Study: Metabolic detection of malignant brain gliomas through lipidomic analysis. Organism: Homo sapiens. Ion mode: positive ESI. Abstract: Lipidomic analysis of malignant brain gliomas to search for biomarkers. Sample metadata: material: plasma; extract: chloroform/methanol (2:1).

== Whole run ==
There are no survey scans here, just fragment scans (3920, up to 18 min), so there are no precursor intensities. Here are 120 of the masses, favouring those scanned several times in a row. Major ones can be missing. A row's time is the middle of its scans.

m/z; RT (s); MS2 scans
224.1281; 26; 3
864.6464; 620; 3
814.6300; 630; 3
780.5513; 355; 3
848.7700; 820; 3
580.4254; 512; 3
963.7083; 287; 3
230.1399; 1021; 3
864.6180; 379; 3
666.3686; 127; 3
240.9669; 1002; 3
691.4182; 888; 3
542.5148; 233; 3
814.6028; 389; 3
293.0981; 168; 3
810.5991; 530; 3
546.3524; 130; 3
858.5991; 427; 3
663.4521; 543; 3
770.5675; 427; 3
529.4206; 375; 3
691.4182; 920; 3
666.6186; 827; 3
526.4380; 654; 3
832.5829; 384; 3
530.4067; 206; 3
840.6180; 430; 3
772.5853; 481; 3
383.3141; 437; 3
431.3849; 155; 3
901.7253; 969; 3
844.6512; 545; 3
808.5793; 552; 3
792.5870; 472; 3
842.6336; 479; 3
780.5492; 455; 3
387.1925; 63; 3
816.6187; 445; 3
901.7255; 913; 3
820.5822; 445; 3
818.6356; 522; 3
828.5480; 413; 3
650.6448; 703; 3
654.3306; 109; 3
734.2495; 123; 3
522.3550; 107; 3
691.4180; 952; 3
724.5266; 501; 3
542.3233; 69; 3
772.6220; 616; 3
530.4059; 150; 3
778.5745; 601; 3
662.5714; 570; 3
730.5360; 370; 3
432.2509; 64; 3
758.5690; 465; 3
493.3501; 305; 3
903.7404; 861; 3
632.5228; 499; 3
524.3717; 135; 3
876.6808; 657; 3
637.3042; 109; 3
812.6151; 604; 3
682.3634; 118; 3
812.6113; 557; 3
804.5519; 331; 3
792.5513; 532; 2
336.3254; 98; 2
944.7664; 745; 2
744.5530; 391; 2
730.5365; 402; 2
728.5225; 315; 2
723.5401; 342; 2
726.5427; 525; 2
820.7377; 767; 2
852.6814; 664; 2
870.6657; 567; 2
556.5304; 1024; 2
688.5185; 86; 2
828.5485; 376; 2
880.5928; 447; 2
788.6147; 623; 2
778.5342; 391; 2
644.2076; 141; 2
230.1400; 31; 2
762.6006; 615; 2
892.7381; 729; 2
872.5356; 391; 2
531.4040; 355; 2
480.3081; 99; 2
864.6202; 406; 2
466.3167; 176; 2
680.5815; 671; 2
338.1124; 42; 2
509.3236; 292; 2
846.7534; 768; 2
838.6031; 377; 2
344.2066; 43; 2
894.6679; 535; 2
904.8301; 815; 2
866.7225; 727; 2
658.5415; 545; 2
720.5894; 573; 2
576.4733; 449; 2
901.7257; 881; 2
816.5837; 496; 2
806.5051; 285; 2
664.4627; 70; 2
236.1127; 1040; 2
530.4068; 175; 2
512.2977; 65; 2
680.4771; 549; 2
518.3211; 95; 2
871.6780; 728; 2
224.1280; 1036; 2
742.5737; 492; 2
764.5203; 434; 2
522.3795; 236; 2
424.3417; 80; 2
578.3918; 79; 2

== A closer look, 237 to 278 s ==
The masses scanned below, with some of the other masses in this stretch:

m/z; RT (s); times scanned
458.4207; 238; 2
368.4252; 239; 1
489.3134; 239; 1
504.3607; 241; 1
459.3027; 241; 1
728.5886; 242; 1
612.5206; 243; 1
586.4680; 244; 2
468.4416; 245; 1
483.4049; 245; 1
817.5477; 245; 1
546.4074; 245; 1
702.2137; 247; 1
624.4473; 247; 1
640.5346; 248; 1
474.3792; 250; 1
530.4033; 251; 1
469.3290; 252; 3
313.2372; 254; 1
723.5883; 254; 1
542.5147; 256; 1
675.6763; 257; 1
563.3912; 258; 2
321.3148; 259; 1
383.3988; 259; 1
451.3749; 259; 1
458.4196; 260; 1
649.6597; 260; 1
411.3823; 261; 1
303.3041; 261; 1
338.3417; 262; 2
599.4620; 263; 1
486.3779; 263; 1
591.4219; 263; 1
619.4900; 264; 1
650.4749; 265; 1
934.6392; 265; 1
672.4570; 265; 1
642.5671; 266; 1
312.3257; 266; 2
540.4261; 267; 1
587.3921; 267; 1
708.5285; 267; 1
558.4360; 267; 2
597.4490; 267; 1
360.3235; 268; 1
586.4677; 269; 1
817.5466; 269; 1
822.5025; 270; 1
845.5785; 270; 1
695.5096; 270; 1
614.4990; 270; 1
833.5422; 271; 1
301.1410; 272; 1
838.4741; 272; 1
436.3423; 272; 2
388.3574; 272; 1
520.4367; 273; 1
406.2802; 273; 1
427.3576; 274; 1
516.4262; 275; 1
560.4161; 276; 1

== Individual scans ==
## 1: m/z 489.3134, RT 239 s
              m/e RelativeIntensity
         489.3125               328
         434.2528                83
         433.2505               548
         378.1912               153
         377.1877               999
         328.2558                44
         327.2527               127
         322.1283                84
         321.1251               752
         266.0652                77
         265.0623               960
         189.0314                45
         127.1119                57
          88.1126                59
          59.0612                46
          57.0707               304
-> Likely formula C29H45O4P ([M+H]+, ion C29H46O4P+). (p = 0.95). Likely class: Organic phosphoric acids and derivatives.
Peak formulas, by exact mass:
57.0707 C4H9+
127.1119 C8H15O+
189.0314 C7H10O4P+
265.0623 C13H14O4P+
321.1251 C17H22O4P+ (C12H24 lost)
377.1877 C21H30O4P+ (C8H16 lost)
433.2505 C25H38O4P+ (C4H8 lost)
489.3125 C29H46O4P+ precursor

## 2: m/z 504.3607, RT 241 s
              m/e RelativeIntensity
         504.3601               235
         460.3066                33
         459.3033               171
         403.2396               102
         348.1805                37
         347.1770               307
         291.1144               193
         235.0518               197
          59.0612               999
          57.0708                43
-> Mass differences fit C2H7N to 459.3033. Low-mass fragments fit 59.0612 C2H7N2+.

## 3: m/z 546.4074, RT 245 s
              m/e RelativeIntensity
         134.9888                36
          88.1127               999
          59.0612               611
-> Low-mass fragments fit 88.1127 C5H14N+, 59.0612 C2H7N2+.

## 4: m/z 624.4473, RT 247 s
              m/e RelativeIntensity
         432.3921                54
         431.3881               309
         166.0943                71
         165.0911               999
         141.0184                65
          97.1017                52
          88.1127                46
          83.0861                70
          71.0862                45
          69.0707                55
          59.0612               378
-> Likely formula C35H58O8 ([M+NH4]+, ion C35H62NO8+). (p = 0.98). Likely class: Prenol lipids.
Possible structures for C35H58O8 [M+NH4]+ (probability):
0.21 Cc1c(C)c2c(c(C)c1OC1OC(C(=O)O)C(O)C(O)C1O)CCC(C)(CCCC(C)CCCC(C)CCCC(C)C)O2 (in silico)
0.79 not listed
Peak formulas, by exact mass:
69.0707 C5H9+
71.0862 C5H11+
83.0861 C6H11+
97.1017 C7H13+
141.0184 C6H5O4+
165.0911 C10H13O2+
431.3881 C29H51O2+ (C6H11NO6 lost)

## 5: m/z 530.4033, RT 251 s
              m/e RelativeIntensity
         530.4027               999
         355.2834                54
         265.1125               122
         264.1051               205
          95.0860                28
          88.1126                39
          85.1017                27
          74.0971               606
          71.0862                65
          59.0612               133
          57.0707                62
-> Low-mass fragments fit 88.1126 C5H14N+, 74.0971 C4H12N+, 71.0862 C5H11+, 59.0612 C2H7N2+, 57.0707 C4H9+.

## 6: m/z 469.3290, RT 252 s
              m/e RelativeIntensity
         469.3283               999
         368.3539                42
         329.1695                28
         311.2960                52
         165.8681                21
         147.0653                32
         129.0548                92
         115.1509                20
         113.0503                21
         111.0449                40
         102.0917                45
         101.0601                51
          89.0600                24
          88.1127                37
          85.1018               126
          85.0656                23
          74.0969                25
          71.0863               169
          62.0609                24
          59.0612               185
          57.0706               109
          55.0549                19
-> Low-mass fragments fit 111.0449 C6H7O2+, 89.0600 C4H9O2+, 88.1127 C5H14N+, 85.1018 C6H13+, 85.0656 C5H9O+, 74.0969 C4H12N+, 71.0863 C5H11+, 62.0609 C2H8NO+, 59.0612 C2H7N2+, 57.0706 C4H9+, 55.0549 C4H7+.

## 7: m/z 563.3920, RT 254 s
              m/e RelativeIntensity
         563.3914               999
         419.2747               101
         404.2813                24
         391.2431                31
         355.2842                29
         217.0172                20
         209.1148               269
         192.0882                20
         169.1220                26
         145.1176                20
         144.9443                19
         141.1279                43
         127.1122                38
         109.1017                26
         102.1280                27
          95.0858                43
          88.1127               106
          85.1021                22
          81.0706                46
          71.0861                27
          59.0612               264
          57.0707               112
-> Low-mass fragments fit 109.1017 C8H13+, 102.1280 C6H16N+, 95.0858 C7H11+, 88.1127 C5H14N+, 85.1021 C6H13+, 81.0706 C6H9+, 71.0861 C5H11+, 59.0612 C2H7N2+, 57.0707 C4H9+.

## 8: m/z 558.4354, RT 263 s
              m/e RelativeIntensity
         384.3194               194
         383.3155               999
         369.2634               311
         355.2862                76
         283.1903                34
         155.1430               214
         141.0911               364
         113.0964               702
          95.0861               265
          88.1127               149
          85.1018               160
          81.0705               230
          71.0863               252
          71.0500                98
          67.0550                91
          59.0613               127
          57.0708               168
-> Ion formula probably C31H60NO7+. (p = 0.80).
Peak formulas, by exact mass:
57.0708 C4H9+
67.0550 C5H7+
71.0500 C4H7O+
71.0863 C5H11+
81.0705 C6H9+
85.1018 C6H13+
88.1127 C5H14N+
95.0861 C7H11+
113.0964 C7H13O+
141.0911 C8H13O2+
155.1430 C10H19O+
355.2862 C21H39O4+
369.2634 C21H37O5+ (C10H23NO2 lost)
383.3155 C23H43O4+ (C8H17NO3 lost)

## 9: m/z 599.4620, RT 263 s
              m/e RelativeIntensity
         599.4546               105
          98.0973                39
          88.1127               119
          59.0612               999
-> Ion formula probably C33H63N2O7+. This ion alone may not settle the call. (p = 0.76).
Peak formulas, by exact mass:
59.0612 C2H7N2+
88.1127 C5H14N+

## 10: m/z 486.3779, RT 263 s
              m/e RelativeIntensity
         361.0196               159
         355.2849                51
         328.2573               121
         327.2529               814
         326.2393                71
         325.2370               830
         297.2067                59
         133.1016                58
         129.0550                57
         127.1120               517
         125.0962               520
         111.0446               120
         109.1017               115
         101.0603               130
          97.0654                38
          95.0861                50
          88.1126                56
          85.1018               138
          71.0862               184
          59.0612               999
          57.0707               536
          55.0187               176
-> Ion formula probably C27H52NO6+. (p = 0.84).
Peak formulas, by exact mass:
55.0187 C3H3O+
57.0707 C4H9+
71.0862 C5H11+
85.1018 C6H13+
88.1126 C5H14N+
95.0861 C7H11+
101.0603 C5H9O2+
109.1017 C8H13+
111.0446 C6H7O2+
125.0962 C8H13O+
127.1120 C8H15O+
129.0550 C6H9O3+
133.1016 C10H13+
297.2067 C17H29O4+ (C10H23NO2 lost)
325.2370 C19H33O4+ (C8H19NO2 lost)
327.2529 C19H35O4+ (C8H17NO2 lost)
355.2849 C21H39O4+ (C6H13NO2 lost)

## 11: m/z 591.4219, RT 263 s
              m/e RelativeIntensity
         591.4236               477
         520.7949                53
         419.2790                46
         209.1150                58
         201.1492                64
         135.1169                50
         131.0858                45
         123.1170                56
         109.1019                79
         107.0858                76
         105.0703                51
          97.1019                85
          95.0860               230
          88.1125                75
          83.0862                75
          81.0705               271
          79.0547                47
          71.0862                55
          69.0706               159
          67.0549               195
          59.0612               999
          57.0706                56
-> Ion formula probably C33H60NaO7+. This ion alone may not settle the call.

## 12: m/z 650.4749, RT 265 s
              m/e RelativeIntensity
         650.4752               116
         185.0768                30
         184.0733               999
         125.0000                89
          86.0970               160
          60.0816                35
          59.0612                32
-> Fragments are those of a phosphatidylcholine. Mass fits PC 26:0, C34H68NO8P, as [M+H]+. Sum composition; the individual chains are not resolved.
Peak formulas, by exact mass:
86.0970 C5H12N+
125.0000 C2H6O4P+
184.0733 C5H15NO4P+
650.4752 C34H69NO8P+ precursor

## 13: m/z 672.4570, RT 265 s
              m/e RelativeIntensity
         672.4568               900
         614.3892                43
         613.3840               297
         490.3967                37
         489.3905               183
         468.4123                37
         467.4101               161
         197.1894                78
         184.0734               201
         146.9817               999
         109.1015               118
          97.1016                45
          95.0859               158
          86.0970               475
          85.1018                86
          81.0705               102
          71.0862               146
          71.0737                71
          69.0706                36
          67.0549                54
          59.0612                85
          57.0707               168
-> Elutes with scan 12, and the two masses fit one molecule, C34H68NO8P, as [M+H]+ there and [M+Na]+ here. That would make the ion C34H68NNaO8P+.
Peak formulas, by exact mass:
57.0707 C4H9+
67.0549 C5H7+
71.0862 C5H11+
81.0705 C6H9+
85.1018 C6H13+
86.0970 C5H12N+
95.0859 C7H11+
97.1016 C7H13+
109.1015 C8H13+
146.9817 C2H5NaO4P+
613.3840 C31H59NaO8P+ (C3H9N lost)
672.4568 C34H68NNaO8P+ precursor

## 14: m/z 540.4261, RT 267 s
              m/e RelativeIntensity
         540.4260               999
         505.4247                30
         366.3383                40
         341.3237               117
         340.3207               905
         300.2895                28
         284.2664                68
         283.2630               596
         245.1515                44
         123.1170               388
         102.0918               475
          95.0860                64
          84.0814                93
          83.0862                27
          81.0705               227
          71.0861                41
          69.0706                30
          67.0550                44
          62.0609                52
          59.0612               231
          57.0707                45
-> Likely formula C31H57NO6 ([M+H]+, ion C31H58NO6+). (p = 0.93). Likely class: Fatty Acyls.
Possible structures for C31H57NO6 [M+H]+ (probability):
0.23 CCCCCCCCCCCCCCCC(=O)OCCN1C(C)(C)CC(OC(=O)CCC(=O)O)CC1(C)C (in silico)
0.77 not listed
Peak formulas, by exact mass:
57.0707 C4H9+
62.0609 C2H8NO+
67.0550 C5H7+
71.0861 C5H11+
81.0705 C6H9+
84.0814 C5H10N+
95.0860 C7H11+
102.0918 C5H12NO+
123.1170 C9H15+
283.2630 C18H35O2+
340.3207 C21H42NO2+
366.3383 C23H44NO2+ (C8H14O4 lost)
540.4260 C31H58NO6+ precursor

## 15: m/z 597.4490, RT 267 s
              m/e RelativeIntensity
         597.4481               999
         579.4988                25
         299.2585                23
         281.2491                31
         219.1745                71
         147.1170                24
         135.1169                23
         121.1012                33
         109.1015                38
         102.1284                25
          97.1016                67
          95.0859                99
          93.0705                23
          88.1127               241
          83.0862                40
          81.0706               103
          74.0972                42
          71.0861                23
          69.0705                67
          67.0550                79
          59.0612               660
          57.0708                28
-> Ion formula probably C36H62NaO5+. This ion alone may not settle the call.

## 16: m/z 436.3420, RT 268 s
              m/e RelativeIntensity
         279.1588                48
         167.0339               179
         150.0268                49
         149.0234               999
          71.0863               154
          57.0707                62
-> Likely formula C26H42O4 ([M+NH4]+, ion C26H46NO4+). (p = 0.93).
Possible structures for C26H42O4 [M+NH4]+ (probability):
0.11 Dinonyl phthalate, CCCCCCCCCOC(=O)c1ccccc1C(=O)OCCCCCCCCC
0.05 Octyl decyl phthalate, CCCCCCCCCCOC(=O)c1ccccc1C(=O)OCCCCCCCC
0.04 1-O-heptyl 2-O-undecyl benzene-1,2-dicarboxylate, CCCCCCCCCCCOC(=O)c1ccccc1C(=O)OCCCCCCC
0.03 bis(2-ethylheptyl) benzene-1,2-dicarboxylate, CCCCCC(CC)COC(=O)c1ccccc1C(=O)OCC(CC)CCCCC
0.77 not listed
Peak formulas, by exact mass:
57.0707 C4H9+
71.0863 C5H11+
149.0234 C8H5O3+
167.0339 C8H7O4+
279.1588 C16H23O4+ (C10H23N lost)

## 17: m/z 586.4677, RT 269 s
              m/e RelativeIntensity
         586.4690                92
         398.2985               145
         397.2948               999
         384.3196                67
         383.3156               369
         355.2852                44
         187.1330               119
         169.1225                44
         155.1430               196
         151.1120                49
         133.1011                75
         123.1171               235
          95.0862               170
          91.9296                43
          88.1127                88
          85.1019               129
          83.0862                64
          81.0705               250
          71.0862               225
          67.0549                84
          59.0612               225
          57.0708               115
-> Ion formula probably C33H64NO7+.
Peak formulas, by exact mass:
57.0708 C4H9+
67.0549 C5H7+
71.0862 C5H11+
81.0705 C6H9+
83.0862 C6H11+
85.1019 C6H13+
95.0862 C7H11+
123.1171 C9H15+
133.1011 C10H13+
151.1120 C10H15O+
155.1430 C10H19O+
169.1225 C10H17O2+
187.1330 C10H19O3+
355.2852 C21H39O4+
383.3156 C23H43O4+
397.2948 C23H41O5+ (C10H23NO2 lost)
586.4690 C33H64NO7+ precursor

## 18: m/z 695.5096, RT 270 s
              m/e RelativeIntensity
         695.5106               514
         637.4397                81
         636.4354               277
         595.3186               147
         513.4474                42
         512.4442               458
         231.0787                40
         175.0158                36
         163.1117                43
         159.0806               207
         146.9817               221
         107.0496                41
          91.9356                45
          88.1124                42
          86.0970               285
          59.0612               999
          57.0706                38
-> Likely formula C37H73N2O6P ([M+Na]+, ion C37H73N2NaO6P+). (p = 0.77).
Peak formulas, by exact mass:
59.0612 C2H7N2+
86.0970 C5H12N+
88.1124 C5H14N+
107.0496 C7H7O+
159.0806 C11H11O+
163.1117 C11H15O+
512.4442 C32H59NNaO2+ (C5H14NO4P lost)
636.4354 C34H64NNaO6P+ (C3H9N lost)
695.5106 C37H73N2NaO6P+ precursor

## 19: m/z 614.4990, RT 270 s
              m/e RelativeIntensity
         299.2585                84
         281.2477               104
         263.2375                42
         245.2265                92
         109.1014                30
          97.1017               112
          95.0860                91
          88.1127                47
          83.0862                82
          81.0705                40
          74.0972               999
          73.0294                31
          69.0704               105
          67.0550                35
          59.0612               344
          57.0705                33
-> Ion formula probably C35H68NO7+. (p = 0.68). Likely class: Fatty Acyls.
Peak formulas, by exact mass:
69.0704 C5H9+
83.0862 C6H11+
95.0860 C7H11+
97.1017 C7H13+
245.2265 C18H29+
263.2375 C18H31O+
281.2477 C18H33O2+
299.2585 C18H35O3+

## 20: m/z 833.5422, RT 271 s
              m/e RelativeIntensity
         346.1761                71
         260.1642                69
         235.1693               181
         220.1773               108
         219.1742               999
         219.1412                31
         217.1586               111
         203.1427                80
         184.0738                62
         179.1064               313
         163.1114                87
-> Likely formula C48H69N3O8 ([M+NH4]+, ion C48H73N4O8+). (p = 0.82). Likely class: Benzene and substituted derivatives.
Peak formulas, by exact mass:
179.1064 C11H15O2+
217.1586 C15H21O+
219.1742 C15H23O+
235.1693 C15H23O2+
346.1761 C18H24N3O4+

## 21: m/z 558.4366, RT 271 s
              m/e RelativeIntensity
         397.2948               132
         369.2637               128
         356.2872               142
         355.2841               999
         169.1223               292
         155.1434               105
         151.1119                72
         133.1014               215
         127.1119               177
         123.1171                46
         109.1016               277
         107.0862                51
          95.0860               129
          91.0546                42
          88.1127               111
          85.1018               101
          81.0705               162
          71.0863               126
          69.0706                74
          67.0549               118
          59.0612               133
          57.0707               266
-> Ion formula probably C31H60NO7+.
Peak formulas, by exact mass:
57.0707 C4H9+
67.0549 C5H7+
69.0706 C5H9+
71.0863 C5H11+
81.0705 C6H9+
85.1018 C6H13+
91.0546 C7H7+
95.0860 C7H11+
107.0862 C8H11+
109.1016 C8H13+
123.1171 C9H15+
127.1119 C8H15O+
133.1014 C10H13+
151.1119 C10H15O+
155.1434 C10H19O+
169.1223 C10H17O2+
355.2841 C21H39O4+
369.2637 C21H37O5+ (C10H23NO2 lost)
397.2948 C23H41O5+ (C8H19NO2 lost)

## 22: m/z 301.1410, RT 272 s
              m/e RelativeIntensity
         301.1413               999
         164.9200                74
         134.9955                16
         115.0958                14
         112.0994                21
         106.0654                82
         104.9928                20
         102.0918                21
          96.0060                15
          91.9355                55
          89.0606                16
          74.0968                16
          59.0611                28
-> Low-mass fragments fit 106.0654 C7H8N+, 89.0606 C4H9O2+, 74.0968 C4H12N+, 59.0611 C2H7N2+. Commonly read as 89.0606 (polyethylene glycol unit), though other structures fit.

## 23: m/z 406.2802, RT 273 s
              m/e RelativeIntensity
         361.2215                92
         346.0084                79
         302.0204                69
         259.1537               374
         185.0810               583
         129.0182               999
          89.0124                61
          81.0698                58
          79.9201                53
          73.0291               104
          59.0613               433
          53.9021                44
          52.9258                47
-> Tentatively CCCCCCOC(=O)C(O)(CC(=O)OCCCC)CC(=O)OCCCC or a related isomer (C20H36O7, [M+NH4]+). (p = 0.51).
Possible structures for C20H36O7 [M+NH4]+ (probability):
0.05 CCCCCCOC(=O)C(O)(CC(=O)OCCCC)CC(=O)OCCCC
0.05 tributyl 2-ethoxypropane-1,2,3-tricarboxylate, CCCCOC(=O)CC(CC(=O)OCCCC)(OCC)C(=O)OCCCC
0.90 not listed
Peak formulas, by exact mass:
73.0291 C3H5O2+
81.0698 C6H9+
129.0182 C5H5O4+
185.0810 C9H13O4+
259.1537 C13H23O5+ (C7H17NO2 lost)
361.2215 C18H33O7+ (C2H7N lost)

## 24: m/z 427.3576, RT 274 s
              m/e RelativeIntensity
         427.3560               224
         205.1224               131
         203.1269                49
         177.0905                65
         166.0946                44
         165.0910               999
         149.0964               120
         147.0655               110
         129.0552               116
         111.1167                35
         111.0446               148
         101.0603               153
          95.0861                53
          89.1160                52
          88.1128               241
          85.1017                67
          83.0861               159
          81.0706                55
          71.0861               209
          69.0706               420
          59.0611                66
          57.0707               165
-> Likely formula C29H46O2 ([M+H]+, ion C29H47O2+). (p = 0.74). Likely class: Prenol lipids. This scan alone may not settle the call.
Possible structures for C29H46O2 [M+H]+ (probability):
0.40 CC(C)=CCCC(C)=CCCC(C)CCCC1(C)CCc2c(C)c(O)c(C)c(C)c2O1
0.60 not listed
Peak formulas, by exact mass:
57.0707 C4H9+
69.0706 C5H9+
71.0861 C5H11+
81.0706 C6H9+
83.0861 C6H11+
85.1017 C6H13+
95.0861 C7H11+
101.0603 C5H9O2+
111.0446 C6H7O2+
149.0964 C10H13O+
165.0910 C10H13O2+
177.0905 C11H13O2+
205.1224 C13H17O2+
427.3560 C29H47O2+ precursor

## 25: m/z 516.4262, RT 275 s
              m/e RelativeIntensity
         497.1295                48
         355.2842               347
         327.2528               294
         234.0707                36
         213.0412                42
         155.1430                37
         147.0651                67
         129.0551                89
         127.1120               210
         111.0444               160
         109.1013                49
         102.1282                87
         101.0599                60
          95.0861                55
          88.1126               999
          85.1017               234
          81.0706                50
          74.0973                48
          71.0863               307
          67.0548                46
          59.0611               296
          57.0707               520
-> Composition C29H58NO6+; not identified further. (p = 0.99). Likely class: Glycerolipids.
Peak formulas, by exact mass:
57.0707 C4H9+
67.0548 C5H7+
71.0863 C5H11+
81.0706 C6H9+
85.1017 C6H13+
95.0861 C7H11+
101.0599 C5H9O2+
109.1013 C8H13+
111.0444 C6H7O2+
127.1120 C8H15O+
129.0551 C6H9O3+
147.0651 C6H11O4+
327.2528 C19H35O4+ (C10H23NO2 lost)
355.2842 C21H39O4+ (C8H19NO2 lost)

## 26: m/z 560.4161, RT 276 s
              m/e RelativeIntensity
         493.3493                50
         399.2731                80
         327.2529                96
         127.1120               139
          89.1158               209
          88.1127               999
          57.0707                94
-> Low-mass fragments fit 88.1127 C5H14N+, 57.0707 C4H9+. Candidate ion formulas, none certain: C30H58NO8+, score 0.37.

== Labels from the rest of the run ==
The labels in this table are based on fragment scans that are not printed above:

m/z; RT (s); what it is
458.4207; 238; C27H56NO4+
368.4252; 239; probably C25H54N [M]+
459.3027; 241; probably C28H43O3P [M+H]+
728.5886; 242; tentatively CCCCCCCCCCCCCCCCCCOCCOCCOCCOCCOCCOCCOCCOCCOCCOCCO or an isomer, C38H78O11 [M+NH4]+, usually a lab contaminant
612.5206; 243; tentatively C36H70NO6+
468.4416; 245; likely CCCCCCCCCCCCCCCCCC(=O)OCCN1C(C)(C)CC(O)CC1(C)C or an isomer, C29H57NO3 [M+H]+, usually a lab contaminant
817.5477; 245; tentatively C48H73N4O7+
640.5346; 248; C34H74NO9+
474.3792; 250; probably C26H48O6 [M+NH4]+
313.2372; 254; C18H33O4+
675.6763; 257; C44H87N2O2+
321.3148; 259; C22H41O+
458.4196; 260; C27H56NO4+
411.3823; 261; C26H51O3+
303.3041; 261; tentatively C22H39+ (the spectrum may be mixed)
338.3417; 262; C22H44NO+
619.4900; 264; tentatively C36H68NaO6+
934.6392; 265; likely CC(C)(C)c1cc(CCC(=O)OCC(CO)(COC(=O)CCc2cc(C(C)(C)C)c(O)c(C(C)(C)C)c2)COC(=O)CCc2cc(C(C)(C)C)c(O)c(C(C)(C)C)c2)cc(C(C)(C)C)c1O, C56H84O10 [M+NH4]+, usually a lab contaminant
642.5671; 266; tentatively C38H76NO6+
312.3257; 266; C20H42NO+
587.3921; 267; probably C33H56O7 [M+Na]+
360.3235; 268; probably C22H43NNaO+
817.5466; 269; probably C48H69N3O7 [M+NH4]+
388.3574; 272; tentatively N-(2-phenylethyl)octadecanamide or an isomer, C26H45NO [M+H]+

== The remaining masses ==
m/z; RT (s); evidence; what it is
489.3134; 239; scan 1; probably C29H45O4P [M+H]+
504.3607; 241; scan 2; unlabelled
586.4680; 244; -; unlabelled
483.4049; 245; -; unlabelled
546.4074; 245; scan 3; unlabelled
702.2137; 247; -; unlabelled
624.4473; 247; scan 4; probably C35H58O8 [M+NH4]+
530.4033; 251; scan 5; unlabelled
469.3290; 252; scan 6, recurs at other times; unlabelled (perhaps background, or a peak's tail)
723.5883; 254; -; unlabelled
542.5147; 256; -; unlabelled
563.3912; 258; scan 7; unlabelled
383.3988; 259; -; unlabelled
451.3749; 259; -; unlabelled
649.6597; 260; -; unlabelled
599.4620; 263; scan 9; tentatively C33H63N2O7+
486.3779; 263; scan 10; tentatively C27H52NO6+
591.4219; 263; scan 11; tentatively C33H60NaO7+
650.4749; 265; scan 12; PC 26:0, C34H68NO8P [M+H]+
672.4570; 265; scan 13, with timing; probably [M+Na]+ of the molecule that gives 650.4749 (PC 26:0)
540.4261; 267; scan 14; probably C31H57NO6 [M+H]+
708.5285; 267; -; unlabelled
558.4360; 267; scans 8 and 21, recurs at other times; tentatively C31H60NO7+ (perhaps background, or a peak's tail)
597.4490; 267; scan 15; tentatively C36H62NaO5+
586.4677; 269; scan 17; tentatively C33H64NO7+
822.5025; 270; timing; probably [M+Na]+ of the molecule that gives 817.5466 (C48H69N3O7)
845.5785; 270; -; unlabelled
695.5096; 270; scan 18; probably C37H73N2O6P [M+Na]+
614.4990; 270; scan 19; tentatively C35H68NO7+
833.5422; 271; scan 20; probably C48H69N3O8 [M+NH4]+
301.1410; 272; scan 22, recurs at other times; unlabelled (perhaps background, or a peak's tail)
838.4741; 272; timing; probably [M+K]+ of the molecule that gives 817.5466 (C48H69N3O7)
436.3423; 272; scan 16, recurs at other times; probably C26H42O4 [M+NH4]+ (perhaps background, or a peak's tail)
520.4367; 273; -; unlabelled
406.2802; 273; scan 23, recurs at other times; tentatively CCCCCCOC(=O)C(O)(CC(=O)OCCCC)CC(=O)OCCCC or an isomer, C20H36O7 [M+NH4]+, usually a lab contaminant (perhaps background, or a peak's tail)
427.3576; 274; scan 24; probably C29H46O2 [M+H]+
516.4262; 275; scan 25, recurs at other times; C29H58NO6+ (perhaps background, or a peak's tail)
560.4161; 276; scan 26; unlabelled

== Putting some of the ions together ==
- At 265 s, 2 masses probably come from one molecule, PC 26:0 (C34H68NO8P): 650.4749 [M+H]+ and 672.4570 [M+Na]+.
- At 269 s, 3 masses probably come from one molecule, C48H69N3O7: 817.5466 [M+NH4]+, 822.5025 [M+Na]+ and 838.4741 [M+K]+.